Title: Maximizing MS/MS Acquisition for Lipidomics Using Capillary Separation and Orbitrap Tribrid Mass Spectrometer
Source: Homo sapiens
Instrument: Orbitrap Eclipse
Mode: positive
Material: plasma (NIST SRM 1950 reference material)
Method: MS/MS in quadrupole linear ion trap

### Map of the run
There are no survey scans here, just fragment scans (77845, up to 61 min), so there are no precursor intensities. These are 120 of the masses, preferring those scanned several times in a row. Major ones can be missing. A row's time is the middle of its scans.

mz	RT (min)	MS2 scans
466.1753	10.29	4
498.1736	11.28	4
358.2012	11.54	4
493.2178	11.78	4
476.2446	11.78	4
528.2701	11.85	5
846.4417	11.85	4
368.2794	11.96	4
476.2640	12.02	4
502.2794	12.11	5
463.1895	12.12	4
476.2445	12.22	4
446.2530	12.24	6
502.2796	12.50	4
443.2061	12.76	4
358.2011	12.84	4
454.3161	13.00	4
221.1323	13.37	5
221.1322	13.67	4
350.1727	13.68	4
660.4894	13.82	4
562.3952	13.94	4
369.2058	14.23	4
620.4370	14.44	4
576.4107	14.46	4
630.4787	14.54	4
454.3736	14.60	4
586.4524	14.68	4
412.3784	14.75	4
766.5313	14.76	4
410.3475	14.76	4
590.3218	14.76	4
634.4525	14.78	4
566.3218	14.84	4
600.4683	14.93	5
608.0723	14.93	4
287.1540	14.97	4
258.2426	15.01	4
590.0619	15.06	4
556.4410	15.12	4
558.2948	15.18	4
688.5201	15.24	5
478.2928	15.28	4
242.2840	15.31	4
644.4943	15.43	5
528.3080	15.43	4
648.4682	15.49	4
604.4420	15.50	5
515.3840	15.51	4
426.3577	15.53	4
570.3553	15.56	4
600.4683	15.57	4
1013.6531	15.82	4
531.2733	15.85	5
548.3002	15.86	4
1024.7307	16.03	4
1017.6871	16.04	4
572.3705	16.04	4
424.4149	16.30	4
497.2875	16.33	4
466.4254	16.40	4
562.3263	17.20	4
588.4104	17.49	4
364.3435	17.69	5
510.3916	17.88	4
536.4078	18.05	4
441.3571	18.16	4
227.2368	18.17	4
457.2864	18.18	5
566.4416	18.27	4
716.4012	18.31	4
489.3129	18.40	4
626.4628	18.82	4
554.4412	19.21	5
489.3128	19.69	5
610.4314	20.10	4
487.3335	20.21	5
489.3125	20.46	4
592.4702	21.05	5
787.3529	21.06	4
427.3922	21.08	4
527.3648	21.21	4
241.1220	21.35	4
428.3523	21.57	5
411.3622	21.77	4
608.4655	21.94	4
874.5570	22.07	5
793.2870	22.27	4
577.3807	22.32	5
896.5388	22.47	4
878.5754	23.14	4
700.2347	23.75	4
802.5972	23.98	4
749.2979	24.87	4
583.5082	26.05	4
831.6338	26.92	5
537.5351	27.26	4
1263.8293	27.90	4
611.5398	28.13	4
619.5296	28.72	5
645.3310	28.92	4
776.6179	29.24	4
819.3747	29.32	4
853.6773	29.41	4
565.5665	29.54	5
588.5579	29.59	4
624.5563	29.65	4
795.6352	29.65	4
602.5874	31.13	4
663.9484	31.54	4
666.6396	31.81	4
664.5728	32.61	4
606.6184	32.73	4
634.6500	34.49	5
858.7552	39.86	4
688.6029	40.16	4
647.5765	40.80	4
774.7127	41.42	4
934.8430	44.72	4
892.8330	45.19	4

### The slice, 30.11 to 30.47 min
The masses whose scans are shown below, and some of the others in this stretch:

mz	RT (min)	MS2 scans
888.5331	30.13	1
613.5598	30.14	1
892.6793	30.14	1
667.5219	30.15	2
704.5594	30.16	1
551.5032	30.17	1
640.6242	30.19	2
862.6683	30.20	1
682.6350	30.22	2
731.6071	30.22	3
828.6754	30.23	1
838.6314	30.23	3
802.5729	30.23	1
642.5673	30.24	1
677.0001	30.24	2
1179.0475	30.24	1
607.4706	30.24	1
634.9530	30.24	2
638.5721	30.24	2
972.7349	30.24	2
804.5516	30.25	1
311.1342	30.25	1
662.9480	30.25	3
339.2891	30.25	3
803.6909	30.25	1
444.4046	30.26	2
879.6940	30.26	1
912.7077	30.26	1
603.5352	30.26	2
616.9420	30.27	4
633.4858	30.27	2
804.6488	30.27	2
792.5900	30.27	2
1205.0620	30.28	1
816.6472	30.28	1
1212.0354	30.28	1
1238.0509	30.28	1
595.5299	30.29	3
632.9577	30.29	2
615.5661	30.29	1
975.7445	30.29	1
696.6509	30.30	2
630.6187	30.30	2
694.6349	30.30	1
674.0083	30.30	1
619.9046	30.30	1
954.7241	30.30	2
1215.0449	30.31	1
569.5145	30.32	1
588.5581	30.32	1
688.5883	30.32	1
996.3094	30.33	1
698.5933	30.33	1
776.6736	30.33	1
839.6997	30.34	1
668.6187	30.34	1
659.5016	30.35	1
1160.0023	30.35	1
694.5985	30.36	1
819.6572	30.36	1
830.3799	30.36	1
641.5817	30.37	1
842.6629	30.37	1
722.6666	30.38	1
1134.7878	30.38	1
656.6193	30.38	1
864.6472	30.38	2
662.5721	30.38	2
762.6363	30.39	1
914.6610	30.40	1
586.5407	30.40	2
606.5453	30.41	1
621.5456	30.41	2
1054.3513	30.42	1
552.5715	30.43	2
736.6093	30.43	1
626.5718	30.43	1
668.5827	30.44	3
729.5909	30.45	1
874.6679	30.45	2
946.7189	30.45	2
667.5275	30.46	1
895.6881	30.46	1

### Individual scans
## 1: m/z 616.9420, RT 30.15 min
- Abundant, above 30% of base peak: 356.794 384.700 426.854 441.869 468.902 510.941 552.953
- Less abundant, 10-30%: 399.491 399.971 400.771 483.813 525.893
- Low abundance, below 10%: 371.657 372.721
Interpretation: Likely inorganic or metal-containing ion.

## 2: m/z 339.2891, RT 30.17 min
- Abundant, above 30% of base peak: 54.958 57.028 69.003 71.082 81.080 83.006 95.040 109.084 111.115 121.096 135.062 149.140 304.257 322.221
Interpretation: The ion is C21H39O3+. This scan alone may not settle the call. Some main peaks are unassigned, so the spectrum may be mixed.

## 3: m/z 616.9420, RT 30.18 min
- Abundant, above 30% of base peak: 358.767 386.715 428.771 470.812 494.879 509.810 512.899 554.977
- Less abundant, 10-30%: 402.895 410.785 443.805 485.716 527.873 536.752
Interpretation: Likely inorganic or metal-containing ion.

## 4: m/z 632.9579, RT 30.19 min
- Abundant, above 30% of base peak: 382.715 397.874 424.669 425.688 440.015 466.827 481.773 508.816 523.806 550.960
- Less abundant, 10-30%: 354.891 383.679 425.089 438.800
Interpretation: Likely inorganic or metal-containing ion.

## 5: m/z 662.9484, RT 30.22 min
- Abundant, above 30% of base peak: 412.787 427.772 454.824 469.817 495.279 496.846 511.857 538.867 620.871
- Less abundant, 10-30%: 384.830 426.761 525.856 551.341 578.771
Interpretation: Likely inorganic or metal-containing ion.

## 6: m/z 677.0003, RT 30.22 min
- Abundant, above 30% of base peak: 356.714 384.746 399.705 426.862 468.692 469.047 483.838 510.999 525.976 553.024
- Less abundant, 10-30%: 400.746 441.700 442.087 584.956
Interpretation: Likely inorganic or metal-containing ion.

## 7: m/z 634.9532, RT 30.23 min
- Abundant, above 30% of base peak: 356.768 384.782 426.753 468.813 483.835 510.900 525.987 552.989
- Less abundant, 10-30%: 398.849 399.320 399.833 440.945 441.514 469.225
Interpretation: Likely inorganic or metal-containing ion.

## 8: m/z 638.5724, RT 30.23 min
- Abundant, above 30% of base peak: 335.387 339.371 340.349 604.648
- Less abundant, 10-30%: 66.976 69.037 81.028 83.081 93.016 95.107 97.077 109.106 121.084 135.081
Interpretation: Tentative composition C39H76NO5+. This scan alone may not settle the call. Some main peaks are unassigned, so the spectrum may be mixed.

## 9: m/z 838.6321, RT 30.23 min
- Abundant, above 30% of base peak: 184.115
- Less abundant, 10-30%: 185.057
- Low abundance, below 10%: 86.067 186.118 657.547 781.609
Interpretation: Tentative composition C48H89NO8P+. Some main peaks are unassigned, so the spectrum may be mixed.

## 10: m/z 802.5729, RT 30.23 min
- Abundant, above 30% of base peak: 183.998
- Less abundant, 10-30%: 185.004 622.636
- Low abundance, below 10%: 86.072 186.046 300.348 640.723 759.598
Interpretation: Likely the lipid PE O-40:5 (C45H82NO7P, [M+Na]+). This ion alone may not settle the call.
Assigned peaks: 183.998 = CH8NNaO6P+

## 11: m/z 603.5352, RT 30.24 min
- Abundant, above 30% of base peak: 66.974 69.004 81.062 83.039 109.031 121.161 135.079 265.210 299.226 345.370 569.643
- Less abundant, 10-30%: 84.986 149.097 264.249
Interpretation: Tentative composition C39H71O4+. This scan alone may not settle the call. Some main peaks are unassigned, so the spectrum may be mixed.

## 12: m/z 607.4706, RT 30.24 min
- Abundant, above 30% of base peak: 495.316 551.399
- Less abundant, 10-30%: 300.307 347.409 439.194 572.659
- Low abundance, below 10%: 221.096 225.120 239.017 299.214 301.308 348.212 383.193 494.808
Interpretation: Tentative composition C35H68KO5+. This ion alone may not settle the call. Some main peaks are unassigned, so the spectrum may be mixed.

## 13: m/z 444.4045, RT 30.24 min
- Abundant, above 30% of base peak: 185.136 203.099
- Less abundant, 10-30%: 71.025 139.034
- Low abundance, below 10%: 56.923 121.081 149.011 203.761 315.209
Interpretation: Tentative composition C26H54NO4+. This scan alone may not settle the call. Some main peaks are unassigned, so the spectrum may be mixed.

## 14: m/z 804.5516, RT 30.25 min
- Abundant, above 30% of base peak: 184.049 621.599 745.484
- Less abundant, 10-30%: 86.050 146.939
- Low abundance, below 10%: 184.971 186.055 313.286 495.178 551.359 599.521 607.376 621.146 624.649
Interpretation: Tentative composition C44H80NNaO8P+.

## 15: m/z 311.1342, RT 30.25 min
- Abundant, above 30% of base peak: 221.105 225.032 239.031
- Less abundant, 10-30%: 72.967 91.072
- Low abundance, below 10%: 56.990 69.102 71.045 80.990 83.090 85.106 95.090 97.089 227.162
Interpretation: Likely siloxane background ion. This scan alone may not settle the call.

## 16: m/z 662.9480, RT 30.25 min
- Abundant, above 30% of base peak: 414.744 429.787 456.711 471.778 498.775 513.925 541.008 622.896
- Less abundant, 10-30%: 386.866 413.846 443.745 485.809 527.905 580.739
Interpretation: Likely inorganic or metal-containing ion.

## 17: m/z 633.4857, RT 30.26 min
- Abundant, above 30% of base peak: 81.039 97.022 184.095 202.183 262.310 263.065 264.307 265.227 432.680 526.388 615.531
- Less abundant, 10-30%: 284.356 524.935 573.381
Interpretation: Tentative composition C37H70KO5+. This ion alone may not settle the call.

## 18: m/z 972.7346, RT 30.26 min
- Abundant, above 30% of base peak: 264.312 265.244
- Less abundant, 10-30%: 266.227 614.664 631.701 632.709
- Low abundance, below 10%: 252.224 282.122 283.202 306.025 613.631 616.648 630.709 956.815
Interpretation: The ion is C54H102NO13+. This scan alone may not settle the call. Some main peaks are unassigned, so the spectrum may be mixed.

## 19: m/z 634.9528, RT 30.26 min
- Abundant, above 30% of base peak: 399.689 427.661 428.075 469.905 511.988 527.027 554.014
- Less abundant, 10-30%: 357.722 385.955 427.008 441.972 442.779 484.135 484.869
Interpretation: Likely inorganic or metal-containing ion.

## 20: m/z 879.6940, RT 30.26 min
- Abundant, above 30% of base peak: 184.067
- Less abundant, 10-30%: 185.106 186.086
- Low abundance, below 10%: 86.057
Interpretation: Tentative composition C51H96N2O7P+. Some main peaks are unassigned, so the spectrum may be mixed.

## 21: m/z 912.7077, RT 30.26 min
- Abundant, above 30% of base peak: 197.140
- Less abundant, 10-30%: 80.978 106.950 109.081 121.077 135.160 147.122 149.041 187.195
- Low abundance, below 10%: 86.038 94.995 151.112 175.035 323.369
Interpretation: Tentative composition C59H94NO6+.

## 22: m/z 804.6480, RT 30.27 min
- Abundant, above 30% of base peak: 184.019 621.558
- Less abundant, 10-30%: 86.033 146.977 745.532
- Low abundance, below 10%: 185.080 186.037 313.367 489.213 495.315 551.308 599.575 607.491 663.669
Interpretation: Tentative composition C45H91NO8P+. Some main peaks are unassigned, so the spectrum may be mixed.

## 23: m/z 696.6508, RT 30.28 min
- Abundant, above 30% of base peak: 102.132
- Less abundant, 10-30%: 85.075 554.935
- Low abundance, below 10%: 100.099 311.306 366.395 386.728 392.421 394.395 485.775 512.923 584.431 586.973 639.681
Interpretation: Tentative composition C43H86NO5+. This scan alone may not settle the call. Some main peaks are unassigned, so the spectrum may be mixed.

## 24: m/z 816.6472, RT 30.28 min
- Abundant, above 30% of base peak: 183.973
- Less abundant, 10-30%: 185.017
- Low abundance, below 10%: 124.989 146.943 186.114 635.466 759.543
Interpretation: Tentative composition C46H91NO8P+. Some main peaks are unassigned, so the spectrum may be mixed.

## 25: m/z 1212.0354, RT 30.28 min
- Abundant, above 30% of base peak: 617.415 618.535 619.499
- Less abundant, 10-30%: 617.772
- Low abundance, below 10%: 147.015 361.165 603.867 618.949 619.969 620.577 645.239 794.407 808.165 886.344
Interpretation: Tentative composition C74H140NaO10+. This ion alone may not settle the call. Some main peaks are unassigned, so the spectrum may be mixed.

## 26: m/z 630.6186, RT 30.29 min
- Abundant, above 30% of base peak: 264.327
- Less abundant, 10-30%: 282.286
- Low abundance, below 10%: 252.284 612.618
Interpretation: Tentative composition C42H80NO2+. This ion alone may not settle the call. Some main peaks are unassigned, so the spectrum may be mixed.

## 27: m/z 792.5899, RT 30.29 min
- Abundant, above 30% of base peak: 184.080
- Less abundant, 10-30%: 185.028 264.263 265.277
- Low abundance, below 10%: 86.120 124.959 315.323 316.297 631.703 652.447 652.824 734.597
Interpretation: Tentative composition C46H83NO7P+. This scan alone may not settle the call.

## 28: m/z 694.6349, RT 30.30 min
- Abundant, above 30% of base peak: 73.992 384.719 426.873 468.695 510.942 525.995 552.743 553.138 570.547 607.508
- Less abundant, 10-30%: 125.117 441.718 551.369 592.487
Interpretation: Tentative composition C43H84NO5+. Some main peaks are unassigned, so the spectrum may be mixed.

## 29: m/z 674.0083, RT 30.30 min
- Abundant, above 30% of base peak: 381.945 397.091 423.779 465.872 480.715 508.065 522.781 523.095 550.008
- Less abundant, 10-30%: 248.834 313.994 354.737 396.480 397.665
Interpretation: Likely inorganic or metal-containing ion.

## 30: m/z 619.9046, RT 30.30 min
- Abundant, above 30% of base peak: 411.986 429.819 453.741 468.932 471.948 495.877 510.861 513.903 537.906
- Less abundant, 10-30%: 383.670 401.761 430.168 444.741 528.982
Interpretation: Likely inorganic or metal-containing ion.

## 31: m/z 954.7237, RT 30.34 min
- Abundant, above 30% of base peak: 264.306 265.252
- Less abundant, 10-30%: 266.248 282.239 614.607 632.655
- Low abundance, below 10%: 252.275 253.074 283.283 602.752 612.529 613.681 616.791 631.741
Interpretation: Tentative composition C54H100NO12+.

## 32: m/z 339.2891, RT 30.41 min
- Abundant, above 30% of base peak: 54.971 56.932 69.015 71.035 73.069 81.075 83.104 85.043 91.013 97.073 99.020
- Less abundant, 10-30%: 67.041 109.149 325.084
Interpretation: The ion is C21H39O3+. This scan alone may not settle the call. Some main peaks are unassigned, so the spectrum may be mixed.

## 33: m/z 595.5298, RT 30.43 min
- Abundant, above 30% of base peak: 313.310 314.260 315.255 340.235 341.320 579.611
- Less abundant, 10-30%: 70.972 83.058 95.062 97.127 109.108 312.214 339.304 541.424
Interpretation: The ion is C37H71O5+. This scan alone may not settle the call. Some main peaks are unassigned, so the spectrum may be mixed.

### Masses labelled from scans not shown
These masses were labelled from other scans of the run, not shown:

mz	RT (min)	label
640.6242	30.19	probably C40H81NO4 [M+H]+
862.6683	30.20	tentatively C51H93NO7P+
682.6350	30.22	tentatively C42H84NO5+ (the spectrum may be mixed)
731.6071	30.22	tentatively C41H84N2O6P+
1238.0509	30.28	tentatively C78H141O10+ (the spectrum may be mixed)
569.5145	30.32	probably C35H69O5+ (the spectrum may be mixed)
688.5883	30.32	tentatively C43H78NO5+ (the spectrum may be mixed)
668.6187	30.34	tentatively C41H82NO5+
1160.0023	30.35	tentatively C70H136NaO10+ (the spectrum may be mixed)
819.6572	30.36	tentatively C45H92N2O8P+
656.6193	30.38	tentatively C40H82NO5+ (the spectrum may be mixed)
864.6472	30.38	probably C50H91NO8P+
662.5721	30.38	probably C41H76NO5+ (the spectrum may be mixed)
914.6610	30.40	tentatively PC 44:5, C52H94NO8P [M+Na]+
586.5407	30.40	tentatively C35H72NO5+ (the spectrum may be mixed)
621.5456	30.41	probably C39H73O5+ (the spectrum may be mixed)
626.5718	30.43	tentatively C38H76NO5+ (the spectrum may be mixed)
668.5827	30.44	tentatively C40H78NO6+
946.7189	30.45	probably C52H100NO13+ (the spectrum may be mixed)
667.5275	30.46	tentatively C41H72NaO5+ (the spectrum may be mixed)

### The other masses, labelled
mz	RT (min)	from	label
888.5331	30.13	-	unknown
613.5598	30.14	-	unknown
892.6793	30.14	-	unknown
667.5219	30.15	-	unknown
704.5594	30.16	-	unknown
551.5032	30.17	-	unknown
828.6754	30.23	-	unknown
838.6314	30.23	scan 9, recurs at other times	tentatively C48H89NO8P+ (the spectrum may be mixed) (perhaps background, or a peak's tail)
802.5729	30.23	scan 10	likely PE O-40:5, C45H82NO7P [M+Na]+
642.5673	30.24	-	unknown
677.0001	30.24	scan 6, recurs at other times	probably an inorganic or metal-containing ion (perhaps background, or a peak's tail)
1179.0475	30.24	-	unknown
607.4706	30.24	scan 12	tentatively C35H68KO5+ (the spectrum may be mixed)
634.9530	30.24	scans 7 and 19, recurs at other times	probably an inorganic or metal-containing ion (perhaps background, or a peak's tail)
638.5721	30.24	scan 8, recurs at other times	tentatively C39H76NO5+ (the spectrum may be mixed) (perhaps background, or a peak's tail)
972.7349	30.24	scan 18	probably C54H102NO13+ (the spectrum may be mixed)
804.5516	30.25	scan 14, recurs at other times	tentatively C44H80NNaO8P+ (perhaps background, or a peak's tail)
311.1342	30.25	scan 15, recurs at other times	probably a siloxane background ion (perhaps background, or a peak's tail)
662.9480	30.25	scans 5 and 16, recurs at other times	probably an inorganic or metal-containing ion (perhaps background, or a peak's tail)
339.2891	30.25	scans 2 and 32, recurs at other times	probably C21H39O3+ (the spectrum may be mixed) (perhaps background, or a peak's tail)
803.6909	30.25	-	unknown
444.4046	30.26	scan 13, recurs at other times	tentatively C26H54NO4+ (the spectrum may be mixed) (perhaps background, or a peak's tail)
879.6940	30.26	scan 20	tentatively C51H96N2O7P+ (the spectrum may be mixed)
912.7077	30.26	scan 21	tentatively C59H94NO6+
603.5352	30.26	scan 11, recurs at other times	tentatively C39H71O4+ (the spectrum may be mixed) (perhaps background, or a peak's tail)
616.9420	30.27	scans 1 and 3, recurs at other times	probably an inorganic or metal-containing ion (perhaps background, or a peak's tail)
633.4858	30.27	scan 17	tentatively C37H70KO5+
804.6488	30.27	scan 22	tentatively C45H91NO8P+ (the spectrum may be mixed)
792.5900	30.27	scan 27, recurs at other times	tentatively C46H83NO7P+ (perhaps background, or a peak's tail)
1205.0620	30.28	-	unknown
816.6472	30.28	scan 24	tentatively C46H91NO8P+ (the spectrum may be mixed)
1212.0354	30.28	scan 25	tentatively C74H140NaO10+ (the spectrum may be mixed)
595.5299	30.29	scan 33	probably C37H71O5+ (the spectrum may be mixed)
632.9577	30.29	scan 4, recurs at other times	probably an inorganic or metal-containing ion (perhaps background, or a peak's tail)
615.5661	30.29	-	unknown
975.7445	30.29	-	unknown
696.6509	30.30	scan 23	tentatively C43H86NO5+ (the spectrum may be mixed)
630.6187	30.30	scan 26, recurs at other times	tentatively C42H80NO2+ (the spectrum may be mixed) (perhaps background, or a peak's tail)
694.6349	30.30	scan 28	tentatively C43H84NO5+ (the spectrum may be mixed)
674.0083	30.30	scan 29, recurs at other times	probably an inorganic or metal-containing ion (perhaps background, or a peak's tail)
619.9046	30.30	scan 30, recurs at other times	probably an inorganic or metal-containing ion (perhaps background, or a peak's tail)
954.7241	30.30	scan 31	tentatively C54H100NO12+
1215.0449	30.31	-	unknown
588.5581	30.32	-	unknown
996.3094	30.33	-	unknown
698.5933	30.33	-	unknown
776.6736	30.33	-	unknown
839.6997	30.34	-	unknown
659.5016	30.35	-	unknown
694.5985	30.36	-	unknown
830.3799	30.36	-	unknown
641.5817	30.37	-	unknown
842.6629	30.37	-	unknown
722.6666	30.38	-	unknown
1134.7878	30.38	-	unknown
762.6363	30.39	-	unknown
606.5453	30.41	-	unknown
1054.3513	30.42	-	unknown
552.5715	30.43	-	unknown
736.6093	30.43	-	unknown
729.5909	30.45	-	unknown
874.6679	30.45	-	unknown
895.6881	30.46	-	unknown